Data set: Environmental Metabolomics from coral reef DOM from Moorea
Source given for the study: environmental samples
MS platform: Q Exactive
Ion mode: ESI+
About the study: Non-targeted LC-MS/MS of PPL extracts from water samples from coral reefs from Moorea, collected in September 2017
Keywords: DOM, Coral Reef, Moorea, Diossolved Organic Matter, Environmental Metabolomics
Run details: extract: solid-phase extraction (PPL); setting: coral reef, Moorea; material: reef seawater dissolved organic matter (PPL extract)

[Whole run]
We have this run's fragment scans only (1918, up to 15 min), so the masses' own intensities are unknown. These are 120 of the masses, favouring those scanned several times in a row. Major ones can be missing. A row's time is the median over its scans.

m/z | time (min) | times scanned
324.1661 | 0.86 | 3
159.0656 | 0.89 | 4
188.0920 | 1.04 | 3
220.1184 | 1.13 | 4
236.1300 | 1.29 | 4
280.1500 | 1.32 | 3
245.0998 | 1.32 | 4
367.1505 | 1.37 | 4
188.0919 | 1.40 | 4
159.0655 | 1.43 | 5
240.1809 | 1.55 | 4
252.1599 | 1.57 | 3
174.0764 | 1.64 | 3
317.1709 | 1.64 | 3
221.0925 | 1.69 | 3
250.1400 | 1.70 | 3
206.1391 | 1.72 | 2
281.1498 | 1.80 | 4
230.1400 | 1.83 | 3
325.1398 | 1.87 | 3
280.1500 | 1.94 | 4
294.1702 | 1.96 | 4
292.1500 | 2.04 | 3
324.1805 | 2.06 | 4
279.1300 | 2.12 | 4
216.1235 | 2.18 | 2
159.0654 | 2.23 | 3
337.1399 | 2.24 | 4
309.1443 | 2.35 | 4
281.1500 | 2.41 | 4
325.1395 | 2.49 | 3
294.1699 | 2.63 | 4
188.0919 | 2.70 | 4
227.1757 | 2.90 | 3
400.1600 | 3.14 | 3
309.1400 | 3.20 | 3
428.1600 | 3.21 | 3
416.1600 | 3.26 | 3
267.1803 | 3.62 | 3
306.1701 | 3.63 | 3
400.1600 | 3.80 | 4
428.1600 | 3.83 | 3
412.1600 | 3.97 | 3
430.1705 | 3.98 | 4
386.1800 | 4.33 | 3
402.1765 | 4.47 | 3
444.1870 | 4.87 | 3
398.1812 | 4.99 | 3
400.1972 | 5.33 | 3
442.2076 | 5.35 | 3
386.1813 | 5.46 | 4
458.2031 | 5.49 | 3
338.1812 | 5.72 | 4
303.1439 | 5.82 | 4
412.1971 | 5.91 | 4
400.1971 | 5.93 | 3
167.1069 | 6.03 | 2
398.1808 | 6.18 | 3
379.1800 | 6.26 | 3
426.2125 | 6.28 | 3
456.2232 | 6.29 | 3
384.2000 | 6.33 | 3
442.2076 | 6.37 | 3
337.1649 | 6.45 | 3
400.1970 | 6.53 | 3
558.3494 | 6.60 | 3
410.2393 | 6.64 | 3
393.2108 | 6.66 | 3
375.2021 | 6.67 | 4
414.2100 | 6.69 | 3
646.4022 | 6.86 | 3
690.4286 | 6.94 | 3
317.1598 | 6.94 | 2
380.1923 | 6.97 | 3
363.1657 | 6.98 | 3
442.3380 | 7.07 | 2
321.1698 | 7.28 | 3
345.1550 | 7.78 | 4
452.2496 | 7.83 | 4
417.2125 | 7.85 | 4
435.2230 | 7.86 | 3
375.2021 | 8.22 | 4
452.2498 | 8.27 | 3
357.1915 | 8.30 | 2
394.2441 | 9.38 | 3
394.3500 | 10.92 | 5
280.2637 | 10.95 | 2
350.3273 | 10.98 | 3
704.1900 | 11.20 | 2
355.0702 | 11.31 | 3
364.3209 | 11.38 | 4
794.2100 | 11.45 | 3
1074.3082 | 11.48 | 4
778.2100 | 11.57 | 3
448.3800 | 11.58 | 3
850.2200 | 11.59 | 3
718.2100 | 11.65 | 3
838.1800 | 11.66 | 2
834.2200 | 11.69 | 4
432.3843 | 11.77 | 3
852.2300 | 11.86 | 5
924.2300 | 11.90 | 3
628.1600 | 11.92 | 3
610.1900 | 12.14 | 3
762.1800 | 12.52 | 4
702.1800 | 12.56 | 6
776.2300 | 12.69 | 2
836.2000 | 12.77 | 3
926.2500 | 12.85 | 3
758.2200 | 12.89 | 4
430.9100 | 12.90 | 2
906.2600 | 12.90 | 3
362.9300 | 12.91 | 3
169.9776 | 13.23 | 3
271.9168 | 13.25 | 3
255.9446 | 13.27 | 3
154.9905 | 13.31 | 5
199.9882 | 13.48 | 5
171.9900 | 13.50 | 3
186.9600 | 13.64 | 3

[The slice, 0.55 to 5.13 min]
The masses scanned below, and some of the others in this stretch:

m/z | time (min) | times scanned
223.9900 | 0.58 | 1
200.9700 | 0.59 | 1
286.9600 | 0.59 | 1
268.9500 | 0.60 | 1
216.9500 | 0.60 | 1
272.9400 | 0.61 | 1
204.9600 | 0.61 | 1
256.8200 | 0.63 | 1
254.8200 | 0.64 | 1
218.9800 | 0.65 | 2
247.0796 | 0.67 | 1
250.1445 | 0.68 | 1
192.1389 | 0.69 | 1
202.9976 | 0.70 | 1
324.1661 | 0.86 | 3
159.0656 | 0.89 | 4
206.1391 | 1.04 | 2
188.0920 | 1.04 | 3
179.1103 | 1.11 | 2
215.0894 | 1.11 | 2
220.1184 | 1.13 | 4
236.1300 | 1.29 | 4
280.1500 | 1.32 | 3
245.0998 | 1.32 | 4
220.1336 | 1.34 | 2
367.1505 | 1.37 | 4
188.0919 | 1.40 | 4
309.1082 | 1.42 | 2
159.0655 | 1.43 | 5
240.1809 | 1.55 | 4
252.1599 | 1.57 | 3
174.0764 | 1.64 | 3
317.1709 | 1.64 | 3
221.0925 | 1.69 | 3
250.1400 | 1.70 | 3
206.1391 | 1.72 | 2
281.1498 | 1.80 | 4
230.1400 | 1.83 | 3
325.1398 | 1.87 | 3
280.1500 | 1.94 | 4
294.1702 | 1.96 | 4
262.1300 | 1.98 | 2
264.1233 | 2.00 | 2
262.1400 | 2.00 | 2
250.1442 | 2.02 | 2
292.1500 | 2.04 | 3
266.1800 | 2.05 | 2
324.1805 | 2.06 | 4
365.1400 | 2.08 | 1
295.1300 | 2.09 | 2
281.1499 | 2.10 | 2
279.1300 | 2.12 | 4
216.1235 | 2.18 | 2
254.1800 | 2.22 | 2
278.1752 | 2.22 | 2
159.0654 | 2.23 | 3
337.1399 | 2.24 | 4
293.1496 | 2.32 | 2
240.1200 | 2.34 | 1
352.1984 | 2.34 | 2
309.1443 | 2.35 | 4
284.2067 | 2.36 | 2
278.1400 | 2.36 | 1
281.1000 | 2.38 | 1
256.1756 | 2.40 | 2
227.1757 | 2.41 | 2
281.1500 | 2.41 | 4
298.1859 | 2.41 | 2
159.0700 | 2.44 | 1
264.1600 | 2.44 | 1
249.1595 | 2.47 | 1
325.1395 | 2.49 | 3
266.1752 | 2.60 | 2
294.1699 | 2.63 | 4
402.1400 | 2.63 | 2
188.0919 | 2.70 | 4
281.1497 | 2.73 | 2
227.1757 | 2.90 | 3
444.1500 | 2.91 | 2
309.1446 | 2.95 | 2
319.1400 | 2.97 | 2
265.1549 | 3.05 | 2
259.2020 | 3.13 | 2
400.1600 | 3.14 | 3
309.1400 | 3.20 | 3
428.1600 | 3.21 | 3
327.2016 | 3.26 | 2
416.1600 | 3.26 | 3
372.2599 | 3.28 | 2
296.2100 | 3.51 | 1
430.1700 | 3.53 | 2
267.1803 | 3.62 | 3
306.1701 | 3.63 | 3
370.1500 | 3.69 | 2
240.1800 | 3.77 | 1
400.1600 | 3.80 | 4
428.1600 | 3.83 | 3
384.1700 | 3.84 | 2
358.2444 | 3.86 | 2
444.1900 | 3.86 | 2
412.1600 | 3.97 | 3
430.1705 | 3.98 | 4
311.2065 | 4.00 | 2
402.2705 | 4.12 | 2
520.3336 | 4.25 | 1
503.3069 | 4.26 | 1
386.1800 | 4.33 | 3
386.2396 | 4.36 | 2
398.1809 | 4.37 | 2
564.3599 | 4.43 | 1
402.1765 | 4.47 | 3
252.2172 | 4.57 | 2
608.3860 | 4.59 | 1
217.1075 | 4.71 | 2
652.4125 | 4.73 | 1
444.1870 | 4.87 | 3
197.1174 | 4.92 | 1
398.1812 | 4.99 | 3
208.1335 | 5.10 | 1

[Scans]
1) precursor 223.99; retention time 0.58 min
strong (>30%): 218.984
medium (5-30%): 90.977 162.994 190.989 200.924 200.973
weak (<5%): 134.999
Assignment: Likely metal adduct ion.

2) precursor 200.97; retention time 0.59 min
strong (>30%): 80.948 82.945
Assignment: Likely inorganic or metal-containing ion.

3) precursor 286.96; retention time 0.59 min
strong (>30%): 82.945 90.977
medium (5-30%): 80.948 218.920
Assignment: Likely inorganic or metal-containing ion.

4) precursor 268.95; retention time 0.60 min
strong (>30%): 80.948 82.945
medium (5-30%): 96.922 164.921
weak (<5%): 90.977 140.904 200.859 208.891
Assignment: Likely inorganic or metal-containing ion.

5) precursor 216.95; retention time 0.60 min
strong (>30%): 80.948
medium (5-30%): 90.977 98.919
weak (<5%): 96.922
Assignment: Likely inorganic or metal-containing ion.

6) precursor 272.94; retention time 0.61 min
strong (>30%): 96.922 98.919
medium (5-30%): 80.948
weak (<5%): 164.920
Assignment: Likely inorganic or metal-containing ion.

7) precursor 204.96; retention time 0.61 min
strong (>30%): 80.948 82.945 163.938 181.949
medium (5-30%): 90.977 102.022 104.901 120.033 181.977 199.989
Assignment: Likely inorganic or metal-containing ion.

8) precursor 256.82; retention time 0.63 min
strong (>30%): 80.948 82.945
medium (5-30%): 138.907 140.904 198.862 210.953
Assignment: Likely inorganic or metal-containing ion.

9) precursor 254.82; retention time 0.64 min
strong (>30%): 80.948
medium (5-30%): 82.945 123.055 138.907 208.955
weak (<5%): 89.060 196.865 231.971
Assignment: Likely inorganic or metal-containing ion.

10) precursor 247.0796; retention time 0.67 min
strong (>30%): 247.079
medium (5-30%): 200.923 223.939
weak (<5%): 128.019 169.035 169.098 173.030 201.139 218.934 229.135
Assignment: Formula: undetermined. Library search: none.

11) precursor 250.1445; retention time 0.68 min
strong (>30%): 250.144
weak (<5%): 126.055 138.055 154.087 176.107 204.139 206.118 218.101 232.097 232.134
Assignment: Fragments with one fitting formula: 154.087 C8H12NO2+, 138.055 C7H8NO2+, 126.055 C6H8NO2+. Formula: undetermined. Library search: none.

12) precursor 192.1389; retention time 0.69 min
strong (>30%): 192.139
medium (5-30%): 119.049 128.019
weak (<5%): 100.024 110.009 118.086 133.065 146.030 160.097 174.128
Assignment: Fragments with one fitting formula: 174.128 C12H16N+. Formula: undetermined. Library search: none.

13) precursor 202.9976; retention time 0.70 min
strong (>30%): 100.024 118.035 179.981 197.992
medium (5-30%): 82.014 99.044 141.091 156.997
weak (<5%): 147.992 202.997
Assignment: Probably not a sample metabolite as such: magnesium adduct ion, MgC4H7N2O4S+.

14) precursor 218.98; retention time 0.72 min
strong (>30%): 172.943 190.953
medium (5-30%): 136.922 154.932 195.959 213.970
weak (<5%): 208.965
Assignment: Likely inorganic or metal-containing ion.

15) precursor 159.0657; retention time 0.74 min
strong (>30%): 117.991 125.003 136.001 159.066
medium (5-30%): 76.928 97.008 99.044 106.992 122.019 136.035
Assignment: Fragments with one fitting formula: 99.044 C5H7O2+. Formula: undetermined. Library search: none.

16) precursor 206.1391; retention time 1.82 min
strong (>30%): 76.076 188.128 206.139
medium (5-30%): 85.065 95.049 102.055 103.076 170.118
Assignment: [M+H]+ of Dexpanthenol (C9H19NO4); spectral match. CC(C)(CO)C(O)C(=O)NCCCO. Class: Lipids and lipid-like molecules / Fatty Acyls.
Assigned peaks:
- m/z 76.076 C3H10NO+ (loss of C6H10O3)
- m/z 85.065 C5H9O+ (loss of C4H11NO3)
- m/z 95.049 C6H7O+
- m/z 102.055 C4H8NO2+ (loss of C5H12O2)
- m/z 103.076 C5H11O2+ (loss of C4H9NO2)
- m/z 170.118 C9H16NO2+ (loss of 2 H2O)
- m/z 188.128 C9H18NO3+ (loss of H2O)
- m/z 206.139 precursor

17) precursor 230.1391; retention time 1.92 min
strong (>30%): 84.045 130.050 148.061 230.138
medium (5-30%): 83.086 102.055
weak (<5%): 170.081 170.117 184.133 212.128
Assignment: Level 2: C11H19NO4 | [M+H]+ | O=C(O)CCC(NC1CCCCC1)C(=O)O.
Assigned peaks:
- m/z 83.086 C6H11+ (loss of C5H9NO4)
- m/z 84.045 C4H6NO+ (loss of C7H14O3)
- m/z 102.055 C4H8NO2+ (loss of C7H12O2)
- m/z 130.050 C5H8NO3+ (loss of C6H12O)
- m/z 148.061 C5H10NO4+ (loss of C6H10)
- m/z 184.133 C10H18NO2+ (loss of CH2O2)
- m/z 230.138 precursor

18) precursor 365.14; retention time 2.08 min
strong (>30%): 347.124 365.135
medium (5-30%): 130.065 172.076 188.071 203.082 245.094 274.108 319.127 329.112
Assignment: Fragments with one fitting formula: 130.065 C9H8N+. Formula: undetermined. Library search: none.

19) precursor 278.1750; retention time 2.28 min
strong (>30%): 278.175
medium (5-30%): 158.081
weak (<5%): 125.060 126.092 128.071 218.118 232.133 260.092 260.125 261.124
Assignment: Fragments with one fitting formula: 158.081 C7H12NO3+, 128.071 C6H10NO2+, 126.092 C7H12NO+, 125.060 C7H9O2+. Formula: undetermined. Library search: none.

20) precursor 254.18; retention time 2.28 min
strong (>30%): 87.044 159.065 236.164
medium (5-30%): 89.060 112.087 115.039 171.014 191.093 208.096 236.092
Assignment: Formula: undetermined. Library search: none.

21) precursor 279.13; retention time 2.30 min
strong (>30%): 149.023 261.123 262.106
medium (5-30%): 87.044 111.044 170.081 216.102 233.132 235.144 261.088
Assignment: Fragments with one fitting formula: 170.081 C8H12NO3+, 111.044 C6H7O2+, 87.044 C4H7O2+. Formula: undetermined. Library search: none.

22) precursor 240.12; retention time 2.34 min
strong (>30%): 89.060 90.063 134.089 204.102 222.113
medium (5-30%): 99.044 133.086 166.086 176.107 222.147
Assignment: Fragments with one fitting formula: 133.086 C6H13O3+, 99.044 C5H7O2+, 89.060 C4H9O2+. Formula: undetermined. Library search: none.

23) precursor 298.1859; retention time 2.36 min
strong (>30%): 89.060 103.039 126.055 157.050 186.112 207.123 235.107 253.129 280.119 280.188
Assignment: Fragments with one fitting formula: 89.060 C4H9O2+. Formula: undetermined. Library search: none.

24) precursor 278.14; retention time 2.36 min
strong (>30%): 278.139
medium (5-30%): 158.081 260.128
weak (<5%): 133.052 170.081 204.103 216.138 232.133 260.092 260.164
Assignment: Fragments with one fitting formula: 170.081 C8H12NO3+, 158.081 C7H12NO3+. Formula: undetermined. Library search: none.

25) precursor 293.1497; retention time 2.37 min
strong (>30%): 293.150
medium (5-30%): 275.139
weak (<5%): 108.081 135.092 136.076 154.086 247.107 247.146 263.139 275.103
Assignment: Fragments with one fitting formula: 154.086 C8H12NO2+, 136.076 C8H10NO+, 135.092 C8H11N2+, 108.081 C7H10N+. Formula: undetermined. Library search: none.

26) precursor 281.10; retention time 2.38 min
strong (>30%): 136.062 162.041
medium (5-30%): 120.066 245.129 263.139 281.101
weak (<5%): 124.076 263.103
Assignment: Fragments with one fitting formula: 162.041 C6H4N5O+, 136.062 C5H6N5+, 120.066 C4H10NO3+. Formula: undetermined. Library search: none.

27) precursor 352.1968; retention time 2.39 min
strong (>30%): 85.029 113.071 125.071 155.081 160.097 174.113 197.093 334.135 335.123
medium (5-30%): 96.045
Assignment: Fragments with one fitting formula: 174.113 C8H16NO3+, 160.097 C7H14NO3+, 125.071 C6H9N2O+, 113.071 C5H9N2O+, 96.045 C5H6NO+, 85.029 C4H5O2+. Formula: undetermined. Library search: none.

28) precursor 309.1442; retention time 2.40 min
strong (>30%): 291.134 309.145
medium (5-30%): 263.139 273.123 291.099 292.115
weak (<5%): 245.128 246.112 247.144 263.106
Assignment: Formula: undetermined. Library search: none.

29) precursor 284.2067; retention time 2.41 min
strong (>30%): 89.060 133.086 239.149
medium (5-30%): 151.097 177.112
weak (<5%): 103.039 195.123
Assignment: Fragments with one fitting formula: 151.097 C6H15O4+. Formula: undetermined. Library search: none.

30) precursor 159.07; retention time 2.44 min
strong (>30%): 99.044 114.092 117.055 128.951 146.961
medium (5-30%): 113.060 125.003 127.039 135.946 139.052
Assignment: Likely inorganic or metal-containing ion. A better scan would help confirm this.

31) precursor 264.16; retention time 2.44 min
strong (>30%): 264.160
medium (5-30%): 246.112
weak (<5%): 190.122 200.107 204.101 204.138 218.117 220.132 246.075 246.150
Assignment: Formula: undetermined. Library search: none.

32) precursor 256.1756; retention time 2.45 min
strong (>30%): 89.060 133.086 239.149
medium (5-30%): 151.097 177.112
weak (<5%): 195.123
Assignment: Fragments with one fitting formula: 151.097 C6H15O4+. Formula: undetermined. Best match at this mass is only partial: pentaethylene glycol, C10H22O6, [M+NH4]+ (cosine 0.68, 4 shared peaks).

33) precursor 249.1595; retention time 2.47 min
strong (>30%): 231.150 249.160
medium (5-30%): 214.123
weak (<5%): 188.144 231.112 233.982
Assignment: Formula: undetermined. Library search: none.

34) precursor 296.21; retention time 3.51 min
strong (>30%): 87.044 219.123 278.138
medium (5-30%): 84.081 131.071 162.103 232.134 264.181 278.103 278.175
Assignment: Fragments with one fitting formula: 162.103 C9H12N3+, 87.044 C4H7O2+, 84.081 C5H10N+. Formula: undetermined. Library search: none.

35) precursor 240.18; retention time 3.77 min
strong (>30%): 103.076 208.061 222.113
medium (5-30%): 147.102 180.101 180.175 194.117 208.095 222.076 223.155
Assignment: Formula: undetermined. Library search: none.

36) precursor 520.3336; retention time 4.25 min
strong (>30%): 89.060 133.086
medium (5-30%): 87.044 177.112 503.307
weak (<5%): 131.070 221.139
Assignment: Level 2: undecaethylene glycol | C22H46O12 | [M+NH4]+ | OCCOCCOCCOCCOCCOCCOCCOCCOCCOCCOCCO. Belongs to Organic oxygen compounds / Organooxygen compounds.
Assigned peaks:
- m/z 87.044 C4H7O2+
- m/z 89.060 C4H9O2+
- m/z 131.070 C6H11O3+
- m/z 133.086 C6H13O3+
- m/z 177.112 C8H17O4+
- m/z 221.139 C10H21O5+
- m/z 503.307 C22H47O12+ (loss of NH3)

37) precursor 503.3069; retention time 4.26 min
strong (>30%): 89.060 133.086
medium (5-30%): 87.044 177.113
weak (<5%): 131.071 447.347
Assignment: Comes out with scan 36, and the two masses fit one molecule, C22H46O12, as [M+NH4]+ there and [M+H]+ here. [M+H]+ of undecaethylene glycol (C22H46O12); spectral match. OCCOCCOCCOCCOCCOCCOCCOCCOCCOCCOCCO.
Assigned peaks:
- m/z 87.044 C4H7O2+
- m/z 89.060 C4H9O2+
- m/z 131.071 C6H11O3+
- m/z 133.086 C6H13O3+
- m/z 177.113 C8H17O4+

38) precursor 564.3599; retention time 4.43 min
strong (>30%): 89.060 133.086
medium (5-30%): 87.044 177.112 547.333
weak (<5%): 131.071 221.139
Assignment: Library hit: dodecaethylene glycol; C24H50O13; [M+NH4]+; O(CCOCCO)CCOCCOCCOCCOCCOCCOCCOCCOCCOCCO.
Assigned peaks:
- m/z 87.044 C4H7O2+
- m/z 89.060 C4H9O2+
- m/z 131.071 C6H11O3+
- m/z 133.086 C6H13O3+
- m/z 177.112 C8H17O4+
- m/z 221.139 C10H21O5+
- m/z 547.333 C24H51O13+ (loss of NH3)

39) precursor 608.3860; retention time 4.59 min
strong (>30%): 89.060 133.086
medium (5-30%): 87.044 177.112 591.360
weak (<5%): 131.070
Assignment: Level 3: C26H54O14 | [M+NH4]+ | HO-PEG13-OH or isomer | O(CCOCCOCCOCCOCCOCCO)CCOCCOCCOCCOCCOCCOCCO.
Assigned peaks:
- m/z 87.044 C4H7O2+
- m/z 89.060 C4H9O2+
- m/z 133.086 C6H13O3+
- m/z 177.112 C8H17O4+

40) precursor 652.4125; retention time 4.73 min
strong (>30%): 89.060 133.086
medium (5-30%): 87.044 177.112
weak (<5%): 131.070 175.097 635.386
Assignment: Level 3: C28H58O15 | [M+NH4]+ | HO-PEG14-OH or isomer | OCCOCCOCCOCCOCCOCCOCCOCCOCCOCCOCCOCCOCCOCCO.
Assigned peaks:
- m/z 87.044 C4H7O2+
- m/z 89.060 C4H9O2+
- m/z 131.070 C6H11O3+
- m/z 133.086 C6H13O3+
- m/z 175.097 C8H15O4+
- m/z 177.112 C8H17O4+
- m/z 635.386 C28H59O15+ (loss of NH3)

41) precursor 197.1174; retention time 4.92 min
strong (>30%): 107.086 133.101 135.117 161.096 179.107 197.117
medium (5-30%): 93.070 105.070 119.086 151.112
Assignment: Neutral formula C11H16O3 ([M+H]+); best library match Loliolide, SMILES O=C1C=C2C(C)(C)CC(O)CC2(C)O1.
Assigned peaks:
- m/z 93.070 C7H9+ (loss of C4H8O3)
- m/z 105.070 C8H9+ (loss of C3H8O3)
- m/z 107.086 C8H11+ (loss of C3H6O3)
- m/z 119.086 C9H11+ (loss of C2H6O3)
- m/z 133.101 C10H13+ (loss of CH2O2 + H2O)
- m/z 135.117 C10H15+ (loss of CH2O3)
- m/z 151.112 C10H15O+ (loss of CH2O2)
- m/z 161.096 C11H13O+ (loss of 2 H2O)
- m/z 179.107 C11H15O2+ (loss of H2O)
- m/z 197.117 precursor

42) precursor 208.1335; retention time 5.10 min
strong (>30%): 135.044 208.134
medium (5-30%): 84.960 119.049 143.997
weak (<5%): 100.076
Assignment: [M+H]+, C12H17NO2, CCN(CC)C(=O)c1cccc(CO)c1, Hydroxy-DEET [level 2].
Assigned peaks:
- m/z 100.076 C5H10NO+ (loss of C7H8O)
- m/z 119.049 C8H7O+ (loss of C4H11NO)
- m/z 135.044 C8H7O2+ (loss of C4H11N)
- m/z 208.134 precursor

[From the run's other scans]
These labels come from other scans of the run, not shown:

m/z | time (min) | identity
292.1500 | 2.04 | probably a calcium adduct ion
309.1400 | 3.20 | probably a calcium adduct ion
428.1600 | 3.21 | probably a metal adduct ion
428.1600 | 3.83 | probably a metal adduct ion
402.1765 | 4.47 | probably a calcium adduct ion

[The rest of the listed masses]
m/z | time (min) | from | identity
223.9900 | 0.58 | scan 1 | probably a metal adduct ion
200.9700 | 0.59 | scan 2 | probably an inorganic or metal-containing ion
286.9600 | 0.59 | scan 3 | probably an inorganic or metal-containing ion
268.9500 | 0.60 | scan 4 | probably an inorganic or metal-containing ion
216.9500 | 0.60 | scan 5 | probably an inorganic or metal-containing ion
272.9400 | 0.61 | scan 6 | probably an inorganic or metal-containing ion
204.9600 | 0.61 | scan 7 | probably an inorganic or metal-containing ion
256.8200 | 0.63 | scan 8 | probably an inorganic or metal-containing ion
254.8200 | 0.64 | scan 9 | probably an inorganic or metal-containing ion
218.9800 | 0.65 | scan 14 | probably an inorganic or metal-containing ion
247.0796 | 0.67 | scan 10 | unassigned
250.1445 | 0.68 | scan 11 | unassigned
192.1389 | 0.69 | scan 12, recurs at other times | unassigned (perhaps background, or a peak's tail)
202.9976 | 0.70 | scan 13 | probably a magnesium adduct ion
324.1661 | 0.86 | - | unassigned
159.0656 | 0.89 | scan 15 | unassigned
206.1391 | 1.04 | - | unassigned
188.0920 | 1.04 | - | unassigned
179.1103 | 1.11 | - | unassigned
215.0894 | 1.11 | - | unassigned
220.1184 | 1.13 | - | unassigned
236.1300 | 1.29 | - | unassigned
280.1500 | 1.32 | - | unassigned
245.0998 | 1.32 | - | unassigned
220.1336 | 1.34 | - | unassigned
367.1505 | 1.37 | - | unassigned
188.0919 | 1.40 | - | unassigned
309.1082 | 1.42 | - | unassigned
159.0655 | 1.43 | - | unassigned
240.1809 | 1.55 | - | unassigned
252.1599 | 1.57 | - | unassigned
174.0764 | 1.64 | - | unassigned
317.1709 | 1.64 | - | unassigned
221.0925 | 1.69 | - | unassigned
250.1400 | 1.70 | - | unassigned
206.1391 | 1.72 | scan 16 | putatively Dexpanthenol, C9H19NO4 [M+H]+
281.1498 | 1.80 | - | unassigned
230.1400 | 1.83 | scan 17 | putatively O=C(O)CCC(NC1CCCCC1)C(=O)O, C11H19NO4 [M+H]+
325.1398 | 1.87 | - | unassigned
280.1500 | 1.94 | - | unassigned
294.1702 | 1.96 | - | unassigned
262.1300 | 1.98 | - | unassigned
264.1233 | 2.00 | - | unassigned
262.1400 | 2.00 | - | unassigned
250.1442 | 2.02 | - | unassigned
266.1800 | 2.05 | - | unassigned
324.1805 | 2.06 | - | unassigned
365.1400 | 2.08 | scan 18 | unassigned
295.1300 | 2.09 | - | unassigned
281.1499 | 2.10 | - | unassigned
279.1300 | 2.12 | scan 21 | unassigned
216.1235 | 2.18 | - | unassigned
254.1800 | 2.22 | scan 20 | unassigned
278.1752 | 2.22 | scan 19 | unassigned
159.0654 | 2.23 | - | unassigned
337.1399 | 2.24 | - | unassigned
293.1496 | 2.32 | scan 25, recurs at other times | unassigned (perhaps background, or a peak's tail)
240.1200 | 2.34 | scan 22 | unassigned
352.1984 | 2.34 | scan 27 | unassigned
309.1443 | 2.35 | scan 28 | unassigned
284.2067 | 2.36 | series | probably an ethoxylated polymer, one of a series with steps of C2H4O
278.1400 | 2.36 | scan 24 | unassigned
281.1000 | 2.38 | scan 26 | unassigned
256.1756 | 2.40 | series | probably an ethoxylated polymer, one of a series with steps of C2H4O
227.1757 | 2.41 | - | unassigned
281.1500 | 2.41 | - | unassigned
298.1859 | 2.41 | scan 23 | unassigned
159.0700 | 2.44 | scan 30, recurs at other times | probably an inorganic or metal-containing ion (perhaps background, or a peak's tail)
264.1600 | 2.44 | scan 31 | unassigned
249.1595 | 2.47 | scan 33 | unassigned
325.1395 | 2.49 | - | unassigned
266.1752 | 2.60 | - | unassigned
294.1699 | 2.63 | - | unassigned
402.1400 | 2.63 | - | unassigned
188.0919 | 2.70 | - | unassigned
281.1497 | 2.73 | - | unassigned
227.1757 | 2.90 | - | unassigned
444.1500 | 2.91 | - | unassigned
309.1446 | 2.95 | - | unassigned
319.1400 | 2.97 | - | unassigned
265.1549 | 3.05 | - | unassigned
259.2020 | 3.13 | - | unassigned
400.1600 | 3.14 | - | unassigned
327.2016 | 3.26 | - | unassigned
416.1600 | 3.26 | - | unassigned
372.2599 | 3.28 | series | probably an ethoxylated polymer, one of a series with steps of C2H4O
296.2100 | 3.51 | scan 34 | unassigned
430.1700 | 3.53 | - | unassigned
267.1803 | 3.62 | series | probably an ethoxylated polymer, one of a series with steps of C2H4O
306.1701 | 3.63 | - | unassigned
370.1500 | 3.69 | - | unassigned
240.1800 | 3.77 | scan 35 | unassigned
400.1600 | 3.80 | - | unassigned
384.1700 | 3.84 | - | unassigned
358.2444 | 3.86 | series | probably an ethoxylated polymer, one of a series with steps of C2H4O
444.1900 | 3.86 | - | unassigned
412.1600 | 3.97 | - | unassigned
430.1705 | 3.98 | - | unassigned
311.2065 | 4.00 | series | probably an ethoxylated polymer, one of a series with steps of C2H4O
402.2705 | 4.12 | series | probably an ethoxylated polymer, one of a series with steps of C2H4O
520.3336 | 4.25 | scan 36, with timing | probably [M+NH4]+ of the molecule that gives 503.3069 (putatively undecaethylene glycol), usually a lab contaminant
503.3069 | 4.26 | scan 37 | putatively undecaethylene glycol, C22H46O12 [M+H]+, usually a lab contaminant
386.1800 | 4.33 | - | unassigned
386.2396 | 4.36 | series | probably an ethoxylated polymer, one of a series with steps of C2H4O
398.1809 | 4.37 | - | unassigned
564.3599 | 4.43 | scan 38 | putatively dodecaethylene glycol, C24H50O13 [M+NH4]+, usually a lab contaminant
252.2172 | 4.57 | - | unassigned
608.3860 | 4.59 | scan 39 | tentatively HO-PEG13-OH or an isomer, C26H54O14 [M+NH4]+, usually a lab contaminant
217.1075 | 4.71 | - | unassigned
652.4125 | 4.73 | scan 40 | tentatively HO-PEG14-OH or an isomer, C28H58O15 [M+NH4]+, usually a lab contaminant
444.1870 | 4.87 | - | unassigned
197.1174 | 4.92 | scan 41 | putatively Loliolide, C11H16O3 [M+H]+
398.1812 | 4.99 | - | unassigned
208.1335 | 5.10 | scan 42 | putatively Hydroxy-DEET, C12H17NO2 [M+H]+

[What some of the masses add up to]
- At 4.26 min, 2 masses probably come from one molecule, putatively undecaethylene glycol (C22H46O12), usually a lab contaminant: 503.3069 [M+H]+ and 520.3336 [M+NH4]+.